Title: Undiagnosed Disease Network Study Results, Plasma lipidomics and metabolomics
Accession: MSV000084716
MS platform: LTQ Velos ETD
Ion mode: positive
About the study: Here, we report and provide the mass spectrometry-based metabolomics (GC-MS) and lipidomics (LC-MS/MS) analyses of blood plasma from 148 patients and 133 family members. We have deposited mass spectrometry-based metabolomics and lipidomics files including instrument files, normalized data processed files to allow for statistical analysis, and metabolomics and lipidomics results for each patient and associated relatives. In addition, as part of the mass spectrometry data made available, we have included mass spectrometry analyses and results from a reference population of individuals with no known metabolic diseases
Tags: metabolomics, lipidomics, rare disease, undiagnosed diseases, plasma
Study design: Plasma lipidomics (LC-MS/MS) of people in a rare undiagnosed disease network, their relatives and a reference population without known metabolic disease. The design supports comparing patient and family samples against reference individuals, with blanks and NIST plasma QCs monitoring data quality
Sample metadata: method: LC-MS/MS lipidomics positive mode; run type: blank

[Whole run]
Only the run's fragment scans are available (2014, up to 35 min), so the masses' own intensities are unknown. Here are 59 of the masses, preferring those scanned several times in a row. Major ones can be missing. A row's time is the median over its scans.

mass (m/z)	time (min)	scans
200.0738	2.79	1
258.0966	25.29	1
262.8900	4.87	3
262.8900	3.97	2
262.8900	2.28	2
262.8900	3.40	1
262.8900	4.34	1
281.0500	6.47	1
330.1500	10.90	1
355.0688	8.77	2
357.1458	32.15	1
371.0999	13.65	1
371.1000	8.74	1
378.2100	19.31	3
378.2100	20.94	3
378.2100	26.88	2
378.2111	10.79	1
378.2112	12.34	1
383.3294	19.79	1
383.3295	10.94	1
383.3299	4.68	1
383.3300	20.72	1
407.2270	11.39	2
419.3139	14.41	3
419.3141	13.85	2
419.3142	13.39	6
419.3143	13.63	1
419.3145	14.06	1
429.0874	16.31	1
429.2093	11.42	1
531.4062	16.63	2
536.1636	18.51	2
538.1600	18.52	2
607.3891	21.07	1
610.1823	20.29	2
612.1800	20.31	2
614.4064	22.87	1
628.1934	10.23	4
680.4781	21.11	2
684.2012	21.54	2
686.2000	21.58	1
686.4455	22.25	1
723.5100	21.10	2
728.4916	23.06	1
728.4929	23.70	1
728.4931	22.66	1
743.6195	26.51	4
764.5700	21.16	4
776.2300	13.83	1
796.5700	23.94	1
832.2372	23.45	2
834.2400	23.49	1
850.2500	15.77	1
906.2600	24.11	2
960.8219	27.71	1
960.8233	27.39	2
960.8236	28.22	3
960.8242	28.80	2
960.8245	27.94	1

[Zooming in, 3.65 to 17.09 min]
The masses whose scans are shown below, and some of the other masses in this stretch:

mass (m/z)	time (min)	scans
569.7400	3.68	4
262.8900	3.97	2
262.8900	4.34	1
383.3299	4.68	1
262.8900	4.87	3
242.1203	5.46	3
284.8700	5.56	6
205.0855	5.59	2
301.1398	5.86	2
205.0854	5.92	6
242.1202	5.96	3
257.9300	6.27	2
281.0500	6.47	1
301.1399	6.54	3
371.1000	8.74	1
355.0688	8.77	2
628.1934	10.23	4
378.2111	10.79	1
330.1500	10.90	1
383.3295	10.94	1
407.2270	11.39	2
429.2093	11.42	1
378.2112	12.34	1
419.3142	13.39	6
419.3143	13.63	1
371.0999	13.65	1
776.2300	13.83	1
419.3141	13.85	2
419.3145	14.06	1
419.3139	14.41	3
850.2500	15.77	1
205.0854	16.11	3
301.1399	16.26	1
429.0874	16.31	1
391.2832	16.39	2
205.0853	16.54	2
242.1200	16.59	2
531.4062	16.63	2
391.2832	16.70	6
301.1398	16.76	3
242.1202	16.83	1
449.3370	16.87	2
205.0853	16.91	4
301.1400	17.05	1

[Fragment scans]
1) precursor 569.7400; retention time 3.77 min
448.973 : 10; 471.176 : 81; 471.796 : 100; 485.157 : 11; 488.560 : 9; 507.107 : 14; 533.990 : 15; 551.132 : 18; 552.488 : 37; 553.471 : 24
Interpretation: Reads as inorganic or metal-containing ion. This scan alone may not settle the call. Estimated probability 0.78.

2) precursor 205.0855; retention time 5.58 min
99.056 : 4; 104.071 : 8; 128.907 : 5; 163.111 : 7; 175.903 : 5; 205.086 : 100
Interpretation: Tentative composition C12H13O3+. This scan alone may not settle the call.

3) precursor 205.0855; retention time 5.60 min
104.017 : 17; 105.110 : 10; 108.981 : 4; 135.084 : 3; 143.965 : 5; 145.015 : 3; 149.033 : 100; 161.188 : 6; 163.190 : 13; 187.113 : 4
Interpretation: Tentative composition C12H13O3+. This scan alone may not settle the call. Some main peaks are unassigned, so the spectrum may be mixed.

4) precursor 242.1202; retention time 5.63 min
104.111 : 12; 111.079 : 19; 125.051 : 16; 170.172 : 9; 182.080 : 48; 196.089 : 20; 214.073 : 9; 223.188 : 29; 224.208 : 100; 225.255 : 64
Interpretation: Tentative composition C12H20NO2S+. This scan alone may not settle the call. Some main peaks are unassigned, so the spectrum may be mixed.

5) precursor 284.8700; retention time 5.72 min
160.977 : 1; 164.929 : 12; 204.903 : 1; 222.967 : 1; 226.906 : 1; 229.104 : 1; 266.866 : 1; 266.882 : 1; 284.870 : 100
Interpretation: Reads as inorganic or metal-containing ion. Estimated probability 0.80.

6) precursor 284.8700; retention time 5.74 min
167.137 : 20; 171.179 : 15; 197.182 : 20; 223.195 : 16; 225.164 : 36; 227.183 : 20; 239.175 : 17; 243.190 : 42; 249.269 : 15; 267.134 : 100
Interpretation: Reads as inorganic or metal-containing ion. This scan alone may not settle the call. Estimated probability 0.78.

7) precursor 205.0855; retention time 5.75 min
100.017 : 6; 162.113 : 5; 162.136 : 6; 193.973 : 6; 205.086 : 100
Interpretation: Tentative composition C12H13O3+. This scan alone may not settle the call.

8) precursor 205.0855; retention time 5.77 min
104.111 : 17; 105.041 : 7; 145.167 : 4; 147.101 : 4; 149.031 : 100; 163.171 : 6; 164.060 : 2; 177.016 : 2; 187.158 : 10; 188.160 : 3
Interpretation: Tentative composition C12H13O3+. This scan alone may not settle the call. Some main peaks are unassigned, so the spectrum may be mixed.

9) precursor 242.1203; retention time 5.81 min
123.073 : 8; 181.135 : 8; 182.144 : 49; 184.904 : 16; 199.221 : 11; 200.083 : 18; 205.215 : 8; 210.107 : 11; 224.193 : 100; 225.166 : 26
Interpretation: Tentative composition C12H20NO2S+. This scan alone may not settle the call. Some main peaks are unassigned, so the spectrum may be mixed.

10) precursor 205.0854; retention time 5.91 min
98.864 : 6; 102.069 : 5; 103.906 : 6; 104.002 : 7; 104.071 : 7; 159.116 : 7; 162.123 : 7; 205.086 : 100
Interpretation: Tentative composition C12H13O3+. This scan alone may not settle the call.

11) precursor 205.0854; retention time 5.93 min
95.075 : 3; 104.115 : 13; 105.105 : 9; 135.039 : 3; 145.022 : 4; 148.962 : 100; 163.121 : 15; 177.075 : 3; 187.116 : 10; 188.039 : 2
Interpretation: Tentative composition C12H13O3+. This scan alone may not settle the call. Some main peaks are unassigned, so the spectrum may be mixed.

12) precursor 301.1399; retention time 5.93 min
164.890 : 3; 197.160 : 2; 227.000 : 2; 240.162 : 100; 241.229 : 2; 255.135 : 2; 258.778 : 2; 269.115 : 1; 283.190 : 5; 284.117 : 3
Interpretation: Tentative composition C16H22NaO4+. This scan alone may not settle the call.

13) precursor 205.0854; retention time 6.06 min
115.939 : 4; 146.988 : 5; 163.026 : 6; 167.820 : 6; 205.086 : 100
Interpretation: Tentative composition C12H13O3+. This scan alone may not settle the call.

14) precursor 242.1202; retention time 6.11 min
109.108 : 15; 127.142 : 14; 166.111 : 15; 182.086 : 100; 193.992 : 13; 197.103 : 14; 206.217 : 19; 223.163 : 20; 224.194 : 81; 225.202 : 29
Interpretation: Tentative composition C12H20NO2S+. This scan alone may not settle the call. Some main peaks are unassigned, so the spectrum may be mixed.

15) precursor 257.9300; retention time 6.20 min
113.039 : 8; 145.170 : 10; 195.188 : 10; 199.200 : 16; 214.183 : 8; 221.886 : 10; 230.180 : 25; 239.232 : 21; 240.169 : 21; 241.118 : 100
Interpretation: No annotation.

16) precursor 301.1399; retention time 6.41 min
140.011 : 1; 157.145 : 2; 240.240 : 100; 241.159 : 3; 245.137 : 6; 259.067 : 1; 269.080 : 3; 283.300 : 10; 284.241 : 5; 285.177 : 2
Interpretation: The ion is C16H22NaO4+. Another ion of the same compound would help confirm this.

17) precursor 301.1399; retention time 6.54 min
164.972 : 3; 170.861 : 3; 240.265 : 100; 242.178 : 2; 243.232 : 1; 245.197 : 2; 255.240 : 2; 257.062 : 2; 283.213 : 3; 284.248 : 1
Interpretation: The ion is C16H22NaO4+. Another ion of the same compound would help confirm this.

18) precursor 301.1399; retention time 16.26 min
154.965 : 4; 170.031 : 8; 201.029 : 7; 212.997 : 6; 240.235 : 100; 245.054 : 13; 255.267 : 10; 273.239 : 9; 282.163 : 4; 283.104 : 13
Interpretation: The ion is C16H22NaO4+. Another ion of the same compound would help confirm this.

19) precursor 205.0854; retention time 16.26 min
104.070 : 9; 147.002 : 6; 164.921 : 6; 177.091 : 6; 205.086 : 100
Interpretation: Neutral losses: CO to 177.091. Tentative composition C12H13O3+. This scan alone may not settle the call.

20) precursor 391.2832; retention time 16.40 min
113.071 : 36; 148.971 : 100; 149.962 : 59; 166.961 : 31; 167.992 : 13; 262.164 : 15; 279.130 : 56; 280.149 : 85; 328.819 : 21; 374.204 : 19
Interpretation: Tentative composition C24H39O4+. This scan alone may not settle the call. Some main peaks are unassigned, so the spectrum may be mixed.

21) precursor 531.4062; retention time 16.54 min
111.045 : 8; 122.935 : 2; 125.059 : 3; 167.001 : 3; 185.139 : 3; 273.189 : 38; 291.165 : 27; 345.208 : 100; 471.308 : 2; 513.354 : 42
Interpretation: Tentative composition C30H59O5S+. This scan alone may not settle the call. Estimated probability 0.73.
Possible structures for C30H58O5S [M+H]+ (probability): Didodecyl 3,3'-sulphinylbispropionate, CCCCCCCCCCCCOC(=O)CC[S+]([O-])CCC(=O)OCCCCCCCCCCCC (0.29); other (0.71)

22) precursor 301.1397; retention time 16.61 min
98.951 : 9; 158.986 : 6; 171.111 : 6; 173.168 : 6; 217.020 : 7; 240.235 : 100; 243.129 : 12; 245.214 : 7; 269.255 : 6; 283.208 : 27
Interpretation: Tentative composition C16H22NaO4+. This scan alone may not settle the call.

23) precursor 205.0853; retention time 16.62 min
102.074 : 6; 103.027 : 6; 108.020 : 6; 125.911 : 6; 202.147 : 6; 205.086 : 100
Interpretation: Tentative composition C12H13O3+. This scan alone may not settle the call.

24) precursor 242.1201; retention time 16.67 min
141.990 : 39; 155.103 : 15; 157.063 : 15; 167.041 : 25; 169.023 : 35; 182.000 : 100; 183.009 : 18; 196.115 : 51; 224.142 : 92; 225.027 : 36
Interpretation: Neutral losses: CH2O2 to 196.115.

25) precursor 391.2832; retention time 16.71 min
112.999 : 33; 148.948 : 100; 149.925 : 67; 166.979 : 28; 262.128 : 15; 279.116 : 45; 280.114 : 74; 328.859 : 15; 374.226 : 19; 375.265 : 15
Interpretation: Tentative composition C24H39O4+. This scan alone may not settle the call. Some main peaks are unassigned, so the spectrum may be mixed.

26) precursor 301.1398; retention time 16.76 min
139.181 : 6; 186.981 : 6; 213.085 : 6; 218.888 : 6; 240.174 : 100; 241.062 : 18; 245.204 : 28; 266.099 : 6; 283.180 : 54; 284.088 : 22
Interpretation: The ion is C16H22NaO4+. Another ion of the same compound would help confirm this.

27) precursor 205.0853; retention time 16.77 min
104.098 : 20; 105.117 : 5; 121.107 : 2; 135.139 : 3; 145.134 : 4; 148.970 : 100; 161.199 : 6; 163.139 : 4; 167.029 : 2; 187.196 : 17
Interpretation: Tentative composition C12H13O3+. This scan alone may not settle the call. Some main peaks are unassigned, so the spectrum may be mixed.

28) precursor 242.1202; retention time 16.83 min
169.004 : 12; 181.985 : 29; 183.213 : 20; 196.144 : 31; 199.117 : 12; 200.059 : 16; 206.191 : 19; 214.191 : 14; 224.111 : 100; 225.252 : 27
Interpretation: Neutral losses: H2O to 224.111. Tentative composition C12H20NO2S+.

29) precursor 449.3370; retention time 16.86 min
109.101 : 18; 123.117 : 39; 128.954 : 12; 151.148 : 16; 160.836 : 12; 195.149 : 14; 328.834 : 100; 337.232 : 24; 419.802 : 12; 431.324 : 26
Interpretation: Tentative composition C26H45N2O4+. This scan alone may not settle the call.

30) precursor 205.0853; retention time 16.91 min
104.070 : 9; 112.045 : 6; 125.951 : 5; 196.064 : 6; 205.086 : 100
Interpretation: Tentative composition C12H13O3+. This scan alone may not settle the call.

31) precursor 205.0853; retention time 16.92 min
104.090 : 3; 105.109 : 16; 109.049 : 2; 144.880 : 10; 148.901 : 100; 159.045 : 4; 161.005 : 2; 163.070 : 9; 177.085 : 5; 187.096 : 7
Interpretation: Tentative composition C12H13O3+. This scan alone may not settle the call. Some main peaks are unassigned, so the spectrum may be mixed.

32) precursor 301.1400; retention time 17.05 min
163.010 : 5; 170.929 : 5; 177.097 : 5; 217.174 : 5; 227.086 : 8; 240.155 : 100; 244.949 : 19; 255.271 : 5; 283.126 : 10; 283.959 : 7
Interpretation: The ion is C16H22NaO4+. Another ion of the same compound would help confirm this.

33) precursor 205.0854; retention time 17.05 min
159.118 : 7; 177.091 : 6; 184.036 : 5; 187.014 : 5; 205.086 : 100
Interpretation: Neutral losses: CO to 177.091. Tentative composition C12H13O3+.

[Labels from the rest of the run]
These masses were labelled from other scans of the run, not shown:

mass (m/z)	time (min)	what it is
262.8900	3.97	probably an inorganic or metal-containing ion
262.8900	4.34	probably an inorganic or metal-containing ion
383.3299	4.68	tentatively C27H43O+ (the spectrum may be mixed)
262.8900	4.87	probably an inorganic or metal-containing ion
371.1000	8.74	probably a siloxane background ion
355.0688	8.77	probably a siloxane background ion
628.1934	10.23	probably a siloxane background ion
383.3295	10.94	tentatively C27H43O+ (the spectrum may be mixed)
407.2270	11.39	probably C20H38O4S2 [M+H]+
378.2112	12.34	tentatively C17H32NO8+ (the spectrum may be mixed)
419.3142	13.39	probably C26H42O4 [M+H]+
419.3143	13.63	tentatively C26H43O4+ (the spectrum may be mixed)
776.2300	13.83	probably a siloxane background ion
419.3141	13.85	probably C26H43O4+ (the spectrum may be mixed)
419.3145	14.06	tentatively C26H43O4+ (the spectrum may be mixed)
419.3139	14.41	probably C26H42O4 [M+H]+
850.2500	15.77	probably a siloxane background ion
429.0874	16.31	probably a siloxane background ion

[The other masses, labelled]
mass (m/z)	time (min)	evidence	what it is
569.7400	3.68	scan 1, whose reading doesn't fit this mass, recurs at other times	unknown (perhaps background, or a peak's tail)
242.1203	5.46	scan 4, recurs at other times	tentatively C12H20NO2S+ (the spectrum may be mixed) (perhaps background, or a peak's tail)
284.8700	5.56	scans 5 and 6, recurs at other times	probably an inorganic or metal-containing ion (perhaps background, or a peak's tail)
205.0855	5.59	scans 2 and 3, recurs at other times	tentatively C12H13O3+ (perhaps background, or a peak's tail)
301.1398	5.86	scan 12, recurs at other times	tentatively C16H22NaO4+ (perhaps background, or a peak's tail)
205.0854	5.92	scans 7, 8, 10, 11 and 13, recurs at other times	tentatively C12H13O3+ (perhaps background, or a peak's tail)
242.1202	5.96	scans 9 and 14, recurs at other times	tentatively C12H20NO2S+ (the spectrum may be mixed) (perhaps background, or a peak's tail)
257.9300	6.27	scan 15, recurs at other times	unknown (perhaps background, or a peak's tail)
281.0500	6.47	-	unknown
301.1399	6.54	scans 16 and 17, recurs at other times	probably C16H22NaO4+ (perhaps background, or a peak's tail)
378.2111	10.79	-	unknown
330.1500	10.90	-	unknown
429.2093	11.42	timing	probably [M+Na]+ of the molecule that gives 407.2270 (C20H38O4S2)
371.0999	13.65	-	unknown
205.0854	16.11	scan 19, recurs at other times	tentatively C12H13O3+ (perhaps background, or a peak's tail)
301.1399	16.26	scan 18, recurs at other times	probably C16H22NaO4+ (perhaps background, or a peak's tail)
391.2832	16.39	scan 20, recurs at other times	tentatively C24H39O4+ (the spectrum may be mixed) (perhaps background, or a peak's tail)
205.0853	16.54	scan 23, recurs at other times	tentatively C12H13O3+ (perhaps background, or a peak's tail)
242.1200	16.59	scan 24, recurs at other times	unknown (perhaps background, or a peak's tail)
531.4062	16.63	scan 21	tentatively C30H59O5S+
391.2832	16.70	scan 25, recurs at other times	tentatively C24H39O4+ (the spectrum may be mixed) (perhaps background, or a peak's tail)
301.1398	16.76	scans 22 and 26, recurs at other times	tentatively C16H22NaO4+ (perhaps background, or a peak's tail)
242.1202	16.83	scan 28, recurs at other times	tentatively C12H20NO2S+ (perhaps background, or a peak's tail)
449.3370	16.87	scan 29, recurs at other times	tentatively C26H45N2O4+ (perhaps background, or a peak's tail)
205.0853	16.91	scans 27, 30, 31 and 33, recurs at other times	tentatively C12H13O3+ (the spectrum may be mixed) (perhaps background, or a peak's tail)
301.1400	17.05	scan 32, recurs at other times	probably C16H22NaO4+ (perhaps background, or a peak's tail)

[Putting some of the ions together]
- At 11.39 min, 2 masses probably come from one molecule, C20H38O4S2: 407.2270 [M+H]+ and 429.2093 [M+Na]+.